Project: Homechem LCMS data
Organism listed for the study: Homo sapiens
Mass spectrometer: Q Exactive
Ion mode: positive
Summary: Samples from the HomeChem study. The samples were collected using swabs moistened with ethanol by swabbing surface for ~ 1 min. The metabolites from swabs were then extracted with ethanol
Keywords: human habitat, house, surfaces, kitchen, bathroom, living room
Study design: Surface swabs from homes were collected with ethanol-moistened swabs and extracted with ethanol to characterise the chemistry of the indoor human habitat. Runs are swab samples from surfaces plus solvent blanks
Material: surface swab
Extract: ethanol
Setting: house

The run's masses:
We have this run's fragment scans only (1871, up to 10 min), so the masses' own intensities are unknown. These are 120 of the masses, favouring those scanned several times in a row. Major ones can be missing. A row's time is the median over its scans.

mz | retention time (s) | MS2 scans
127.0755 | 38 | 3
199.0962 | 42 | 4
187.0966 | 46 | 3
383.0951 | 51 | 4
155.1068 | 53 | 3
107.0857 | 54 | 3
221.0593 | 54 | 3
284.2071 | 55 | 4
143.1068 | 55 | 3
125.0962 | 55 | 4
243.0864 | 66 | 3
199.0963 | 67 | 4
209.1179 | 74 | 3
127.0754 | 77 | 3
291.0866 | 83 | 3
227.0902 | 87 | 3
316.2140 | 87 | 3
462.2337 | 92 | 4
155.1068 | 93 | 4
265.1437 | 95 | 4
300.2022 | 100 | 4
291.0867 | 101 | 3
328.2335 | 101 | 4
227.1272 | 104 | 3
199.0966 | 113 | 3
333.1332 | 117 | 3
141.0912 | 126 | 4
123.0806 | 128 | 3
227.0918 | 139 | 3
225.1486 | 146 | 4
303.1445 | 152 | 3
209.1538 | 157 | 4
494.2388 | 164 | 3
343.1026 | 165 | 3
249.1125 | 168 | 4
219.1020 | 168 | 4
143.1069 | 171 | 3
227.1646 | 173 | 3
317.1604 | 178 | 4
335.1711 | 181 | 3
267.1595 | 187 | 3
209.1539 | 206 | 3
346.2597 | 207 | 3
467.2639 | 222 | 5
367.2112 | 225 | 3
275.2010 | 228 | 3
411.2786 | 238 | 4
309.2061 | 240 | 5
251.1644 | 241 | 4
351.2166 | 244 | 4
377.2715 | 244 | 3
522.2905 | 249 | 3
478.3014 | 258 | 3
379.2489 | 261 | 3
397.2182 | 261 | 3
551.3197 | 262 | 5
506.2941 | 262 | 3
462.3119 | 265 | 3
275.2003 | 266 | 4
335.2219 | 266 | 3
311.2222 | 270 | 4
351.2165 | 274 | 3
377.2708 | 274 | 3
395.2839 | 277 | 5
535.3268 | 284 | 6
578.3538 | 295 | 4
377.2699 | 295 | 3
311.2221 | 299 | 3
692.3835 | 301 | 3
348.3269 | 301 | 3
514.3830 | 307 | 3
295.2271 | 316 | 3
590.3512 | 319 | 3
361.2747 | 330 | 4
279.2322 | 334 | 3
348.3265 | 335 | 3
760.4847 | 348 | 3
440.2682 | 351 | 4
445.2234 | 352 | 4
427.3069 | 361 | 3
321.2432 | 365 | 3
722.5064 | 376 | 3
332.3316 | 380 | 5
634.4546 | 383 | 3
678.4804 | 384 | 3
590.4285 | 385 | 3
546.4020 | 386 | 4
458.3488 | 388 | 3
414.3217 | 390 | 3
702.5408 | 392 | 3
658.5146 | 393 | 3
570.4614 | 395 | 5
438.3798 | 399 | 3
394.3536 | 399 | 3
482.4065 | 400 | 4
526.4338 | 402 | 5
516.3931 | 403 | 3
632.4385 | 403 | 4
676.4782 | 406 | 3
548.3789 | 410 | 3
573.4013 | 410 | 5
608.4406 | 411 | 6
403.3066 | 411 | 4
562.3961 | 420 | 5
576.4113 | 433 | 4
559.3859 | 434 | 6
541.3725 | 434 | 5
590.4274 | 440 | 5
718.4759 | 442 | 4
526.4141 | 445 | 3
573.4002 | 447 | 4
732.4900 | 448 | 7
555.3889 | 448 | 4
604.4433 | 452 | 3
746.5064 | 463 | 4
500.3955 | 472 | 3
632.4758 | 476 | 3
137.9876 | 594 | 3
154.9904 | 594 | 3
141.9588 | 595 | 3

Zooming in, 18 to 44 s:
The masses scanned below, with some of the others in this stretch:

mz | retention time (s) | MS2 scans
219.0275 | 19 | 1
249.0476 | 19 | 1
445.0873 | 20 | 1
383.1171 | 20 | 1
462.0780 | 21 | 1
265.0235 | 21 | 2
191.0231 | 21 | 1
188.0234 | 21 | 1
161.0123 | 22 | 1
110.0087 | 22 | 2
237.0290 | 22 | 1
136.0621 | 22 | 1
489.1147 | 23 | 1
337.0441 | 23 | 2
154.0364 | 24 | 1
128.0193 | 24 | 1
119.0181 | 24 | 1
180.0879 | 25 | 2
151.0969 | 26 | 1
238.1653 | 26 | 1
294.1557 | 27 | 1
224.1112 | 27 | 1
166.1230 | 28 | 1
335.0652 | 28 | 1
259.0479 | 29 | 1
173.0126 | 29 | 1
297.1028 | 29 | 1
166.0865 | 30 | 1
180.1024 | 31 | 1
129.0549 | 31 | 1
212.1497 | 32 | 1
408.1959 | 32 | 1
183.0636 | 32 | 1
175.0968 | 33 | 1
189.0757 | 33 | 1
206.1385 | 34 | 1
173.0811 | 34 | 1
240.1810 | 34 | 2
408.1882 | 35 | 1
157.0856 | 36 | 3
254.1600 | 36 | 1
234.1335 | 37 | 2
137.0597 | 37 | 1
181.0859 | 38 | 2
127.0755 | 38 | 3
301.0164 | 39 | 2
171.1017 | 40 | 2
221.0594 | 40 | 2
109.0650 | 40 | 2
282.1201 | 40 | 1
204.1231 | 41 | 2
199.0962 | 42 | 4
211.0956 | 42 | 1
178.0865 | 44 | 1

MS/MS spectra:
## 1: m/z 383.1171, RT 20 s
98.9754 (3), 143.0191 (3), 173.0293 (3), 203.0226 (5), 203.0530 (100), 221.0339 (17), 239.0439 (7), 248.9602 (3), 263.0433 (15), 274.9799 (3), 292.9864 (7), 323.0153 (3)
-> Best ion formula, uncertain: C12H24NaO12+.

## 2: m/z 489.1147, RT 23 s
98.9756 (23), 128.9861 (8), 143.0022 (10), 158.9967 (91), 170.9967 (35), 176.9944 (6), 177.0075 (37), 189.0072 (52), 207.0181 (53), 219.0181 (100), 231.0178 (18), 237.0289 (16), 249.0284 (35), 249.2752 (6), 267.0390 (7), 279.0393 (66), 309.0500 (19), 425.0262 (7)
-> Formula candidates: C14H27N4O11P2+ 0.29; C13H31O15P2+ 0.13. Mass differences fit C6H12O6 to 309.0500.

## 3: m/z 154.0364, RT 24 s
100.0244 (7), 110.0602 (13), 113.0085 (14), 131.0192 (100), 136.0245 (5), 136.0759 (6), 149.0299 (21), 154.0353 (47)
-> Unassigned.

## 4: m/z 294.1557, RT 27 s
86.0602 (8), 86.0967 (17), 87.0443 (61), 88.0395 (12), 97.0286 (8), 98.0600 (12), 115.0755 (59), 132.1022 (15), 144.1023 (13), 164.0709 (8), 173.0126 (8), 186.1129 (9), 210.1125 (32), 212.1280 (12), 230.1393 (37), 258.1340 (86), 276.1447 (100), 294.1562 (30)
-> Likely formula C12H23NO7 ([M+H]+, ion C12H24NO7+). Likely class: Carboxylic acids and derivatives.

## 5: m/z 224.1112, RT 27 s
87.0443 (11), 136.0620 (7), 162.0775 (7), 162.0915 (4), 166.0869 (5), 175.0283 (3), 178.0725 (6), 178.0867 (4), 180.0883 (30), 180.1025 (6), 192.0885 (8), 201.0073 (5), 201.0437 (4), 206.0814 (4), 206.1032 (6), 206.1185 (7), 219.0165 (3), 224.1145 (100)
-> By mass alone: 87.0443 C4H7O2+.

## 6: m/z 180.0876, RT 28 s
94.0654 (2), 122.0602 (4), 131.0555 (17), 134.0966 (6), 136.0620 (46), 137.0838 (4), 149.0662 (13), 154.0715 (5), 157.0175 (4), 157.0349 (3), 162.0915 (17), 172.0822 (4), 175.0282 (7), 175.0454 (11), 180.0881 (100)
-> Best ion formula, uncertain: C6H14NO5+. A better scan would help confirm this.

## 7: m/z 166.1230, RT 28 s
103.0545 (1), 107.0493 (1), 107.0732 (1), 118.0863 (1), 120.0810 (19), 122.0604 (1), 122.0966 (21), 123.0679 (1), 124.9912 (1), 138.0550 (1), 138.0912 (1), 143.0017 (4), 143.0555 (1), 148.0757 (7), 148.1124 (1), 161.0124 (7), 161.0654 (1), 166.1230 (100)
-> Ion formula C10H16NO+; adduct and structure open.

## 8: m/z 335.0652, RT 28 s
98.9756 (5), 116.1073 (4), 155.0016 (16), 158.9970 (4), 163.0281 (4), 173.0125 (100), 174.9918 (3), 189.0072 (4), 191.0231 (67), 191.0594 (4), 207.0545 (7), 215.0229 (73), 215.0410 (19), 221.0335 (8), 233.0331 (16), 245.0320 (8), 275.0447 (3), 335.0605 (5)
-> Mass differences fit C6H10O5 to 173.0125, C6H12O6 to 155.0016.

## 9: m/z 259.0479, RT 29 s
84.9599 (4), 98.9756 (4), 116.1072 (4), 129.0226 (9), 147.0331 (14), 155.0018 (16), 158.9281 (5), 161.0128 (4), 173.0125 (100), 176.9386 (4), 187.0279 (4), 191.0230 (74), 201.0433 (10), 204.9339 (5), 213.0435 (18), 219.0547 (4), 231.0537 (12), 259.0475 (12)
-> Reads as calcium adduct ion (CaC8H12N4O2Na+).

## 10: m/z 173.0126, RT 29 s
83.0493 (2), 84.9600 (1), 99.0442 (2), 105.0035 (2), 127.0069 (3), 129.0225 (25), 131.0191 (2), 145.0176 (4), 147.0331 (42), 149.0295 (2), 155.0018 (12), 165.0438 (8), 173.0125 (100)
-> Reads as calcium adduct ion (CaC5H9O4+).

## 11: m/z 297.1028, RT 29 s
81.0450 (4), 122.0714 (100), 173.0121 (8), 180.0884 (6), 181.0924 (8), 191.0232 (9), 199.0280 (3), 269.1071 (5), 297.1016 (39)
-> Best ion formula, uncertain: C12H17N4O3S+.

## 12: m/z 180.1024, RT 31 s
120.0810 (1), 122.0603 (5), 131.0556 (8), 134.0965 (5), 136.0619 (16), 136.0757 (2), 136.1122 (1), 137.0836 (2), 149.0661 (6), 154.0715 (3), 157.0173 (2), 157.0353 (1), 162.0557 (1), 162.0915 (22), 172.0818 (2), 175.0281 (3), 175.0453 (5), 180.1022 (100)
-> Ion formula C10H14NO2+; adduct and structure open.

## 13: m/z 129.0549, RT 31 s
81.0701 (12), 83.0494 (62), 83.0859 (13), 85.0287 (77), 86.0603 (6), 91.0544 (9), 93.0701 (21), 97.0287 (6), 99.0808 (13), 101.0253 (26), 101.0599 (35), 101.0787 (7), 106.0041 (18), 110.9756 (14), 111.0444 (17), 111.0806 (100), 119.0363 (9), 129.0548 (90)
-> Ion formula C6H9O3+; adduct and structure open.

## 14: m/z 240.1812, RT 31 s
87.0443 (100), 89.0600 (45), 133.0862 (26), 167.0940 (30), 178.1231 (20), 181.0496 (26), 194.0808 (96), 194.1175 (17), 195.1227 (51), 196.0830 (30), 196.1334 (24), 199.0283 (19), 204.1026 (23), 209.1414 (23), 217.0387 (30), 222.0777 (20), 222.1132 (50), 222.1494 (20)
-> Ion formula C10H26NO5+; adduct and structure open. A better scan would help confirm this.

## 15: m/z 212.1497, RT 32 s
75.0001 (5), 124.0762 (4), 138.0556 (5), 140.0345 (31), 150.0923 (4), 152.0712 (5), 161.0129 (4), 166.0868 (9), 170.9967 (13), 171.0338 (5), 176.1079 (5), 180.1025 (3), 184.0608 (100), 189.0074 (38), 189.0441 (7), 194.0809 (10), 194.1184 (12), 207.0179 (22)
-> Unknown.

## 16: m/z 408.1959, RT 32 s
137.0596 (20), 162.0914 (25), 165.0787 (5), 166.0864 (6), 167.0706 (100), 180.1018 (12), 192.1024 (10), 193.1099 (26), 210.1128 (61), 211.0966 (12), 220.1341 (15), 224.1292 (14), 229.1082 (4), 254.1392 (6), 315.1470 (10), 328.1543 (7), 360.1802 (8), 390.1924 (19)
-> Formula candidates: C20H30N3O4S+ 0.57. If right, neutral C20H29N3O4S, [M+H]+. By mass alone: 167.0706 C9H11O3+.

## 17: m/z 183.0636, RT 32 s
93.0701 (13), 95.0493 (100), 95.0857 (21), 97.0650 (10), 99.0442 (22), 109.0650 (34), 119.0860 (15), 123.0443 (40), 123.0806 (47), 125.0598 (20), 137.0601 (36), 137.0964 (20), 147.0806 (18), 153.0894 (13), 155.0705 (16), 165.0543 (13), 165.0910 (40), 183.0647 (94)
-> By mass alone: 137.0601 C8H9O2+, 123.0443 C7H7O2+, 109.0650 C7H9O+, 99.0442 C5H7O2+, 95.0493 C6H7O+.

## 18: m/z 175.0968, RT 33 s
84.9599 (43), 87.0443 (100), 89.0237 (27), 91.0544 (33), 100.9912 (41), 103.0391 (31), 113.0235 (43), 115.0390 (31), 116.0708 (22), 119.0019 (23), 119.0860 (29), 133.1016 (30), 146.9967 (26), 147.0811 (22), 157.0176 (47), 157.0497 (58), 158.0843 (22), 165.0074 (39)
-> Likely formula C8H14O4 ([M+H]+, ion C8H15O4+).

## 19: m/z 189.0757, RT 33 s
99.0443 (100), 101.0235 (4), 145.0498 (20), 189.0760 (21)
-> Best ion formula, uncertain: C8H13O5+.

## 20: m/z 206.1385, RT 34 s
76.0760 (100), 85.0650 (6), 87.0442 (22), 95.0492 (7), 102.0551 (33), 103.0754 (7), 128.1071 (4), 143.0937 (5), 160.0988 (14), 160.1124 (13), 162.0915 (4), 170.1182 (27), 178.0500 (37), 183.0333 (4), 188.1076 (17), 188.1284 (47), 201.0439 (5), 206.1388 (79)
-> Tentatively Dexpanthenol, CC(C)(CO)C(O)C(=O)NCCCO (C9H19NO4, [M+H]+).
Possible structures for C9H19NO4 [M+H]+ (probability): Dexpanthenol, CC(C)(CO)C(O)C(=O)NCCCO, p=0.70 | CC(O)CNC(=O)C(O)C(C)(C)CO (in silico), p=0.03 | 2,4-dihydroxy-2-(3-hydroxypropylamino)-3,3-dimethylbutanal, CC(C)(CO)C(O)(C=O)NCCCO, p=0.03 | 2,4-dihydroxy-N-(3-hydroxypropyl)-2,3-dimethylbutanamide, CC(CO)C(C)(O)C(=O)NCCCO, p=0.03 | other, p=0.21

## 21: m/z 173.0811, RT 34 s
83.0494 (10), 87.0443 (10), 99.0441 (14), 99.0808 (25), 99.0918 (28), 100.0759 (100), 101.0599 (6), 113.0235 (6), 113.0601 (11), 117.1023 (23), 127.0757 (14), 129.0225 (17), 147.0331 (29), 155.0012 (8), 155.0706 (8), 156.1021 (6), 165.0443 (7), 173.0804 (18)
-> Best ion formula, uncertain: C8H13O4+. Much of the strong signal is not assigned to this ion.

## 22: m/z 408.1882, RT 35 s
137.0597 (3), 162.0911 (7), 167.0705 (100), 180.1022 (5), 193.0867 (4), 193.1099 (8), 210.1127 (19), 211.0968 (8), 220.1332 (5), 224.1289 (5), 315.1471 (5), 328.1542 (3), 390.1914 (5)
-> Best ion formula, uncertain: C17H30NO10+.
Possible structures for C17H26O10 [M+NH4]+ (probability): COc1cc(CC(O)CO)cc(OC)c1OC1OC(CO)C(O)C(O)C1O, p=0.21 | other, p=0.79

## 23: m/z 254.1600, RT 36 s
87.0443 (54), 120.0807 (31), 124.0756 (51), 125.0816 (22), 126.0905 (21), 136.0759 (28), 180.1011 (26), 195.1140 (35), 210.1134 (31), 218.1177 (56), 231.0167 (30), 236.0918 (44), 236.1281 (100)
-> Best ion formula, uncertain: C10H24NO6+. This ion alone may not settle the call.

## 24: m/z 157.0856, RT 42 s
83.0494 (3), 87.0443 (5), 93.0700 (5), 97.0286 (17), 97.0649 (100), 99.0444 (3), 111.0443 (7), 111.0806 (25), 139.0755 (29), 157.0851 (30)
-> Level 4: C8H13O3+.

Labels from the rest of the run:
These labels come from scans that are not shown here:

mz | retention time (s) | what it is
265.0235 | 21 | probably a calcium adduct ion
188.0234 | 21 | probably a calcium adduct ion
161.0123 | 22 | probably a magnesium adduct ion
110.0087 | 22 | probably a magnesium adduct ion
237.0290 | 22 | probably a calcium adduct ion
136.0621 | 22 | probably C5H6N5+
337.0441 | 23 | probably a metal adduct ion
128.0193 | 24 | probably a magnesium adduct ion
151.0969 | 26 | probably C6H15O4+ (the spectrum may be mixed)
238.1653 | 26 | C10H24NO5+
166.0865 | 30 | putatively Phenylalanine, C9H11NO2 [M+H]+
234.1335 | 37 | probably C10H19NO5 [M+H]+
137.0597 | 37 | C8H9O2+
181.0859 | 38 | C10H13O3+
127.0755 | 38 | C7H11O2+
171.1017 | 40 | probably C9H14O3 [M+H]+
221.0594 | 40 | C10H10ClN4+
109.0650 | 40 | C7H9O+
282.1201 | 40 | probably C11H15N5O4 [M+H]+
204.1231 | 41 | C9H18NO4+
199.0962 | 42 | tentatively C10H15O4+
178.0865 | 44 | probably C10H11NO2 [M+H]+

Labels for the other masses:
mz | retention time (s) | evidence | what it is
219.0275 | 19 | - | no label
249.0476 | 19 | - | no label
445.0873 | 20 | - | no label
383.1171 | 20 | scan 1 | tentatively C12H24NaO12+
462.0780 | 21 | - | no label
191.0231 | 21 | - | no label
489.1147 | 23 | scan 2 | no label
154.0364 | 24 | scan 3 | no label
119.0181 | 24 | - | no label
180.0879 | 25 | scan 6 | tentatively C6H14NO5+
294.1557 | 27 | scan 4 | probably C12H23NO7 [M+H]+
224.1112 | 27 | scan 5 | no label
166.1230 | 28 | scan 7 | C10H16NO+
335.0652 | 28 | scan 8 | no label
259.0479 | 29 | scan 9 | probably a calcium adduct ion
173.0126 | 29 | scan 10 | probably a calcium adduct ion
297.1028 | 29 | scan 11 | tentatively C12H17N4O3S+
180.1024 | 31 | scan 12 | probably C10H14NO2+
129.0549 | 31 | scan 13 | probably C6H9O3+
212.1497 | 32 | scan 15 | no label
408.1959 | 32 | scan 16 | no label
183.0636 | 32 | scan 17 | no label
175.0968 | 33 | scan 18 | probably C8H14O4 [M+H]+
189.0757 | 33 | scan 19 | tentatively C8H13O5+
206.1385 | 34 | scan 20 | tentatively Dexpanthenol, C9H19NO4 [M+H]+
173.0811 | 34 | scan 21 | tentatively C8H13O4+ (the spectrum may be mixed)
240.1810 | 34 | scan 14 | probably C10H26NO5+
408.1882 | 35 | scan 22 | tentatively C17H30NO10+
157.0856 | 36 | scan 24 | C8H13O3+
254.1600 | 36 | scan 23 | tentatively C10H24NO6+
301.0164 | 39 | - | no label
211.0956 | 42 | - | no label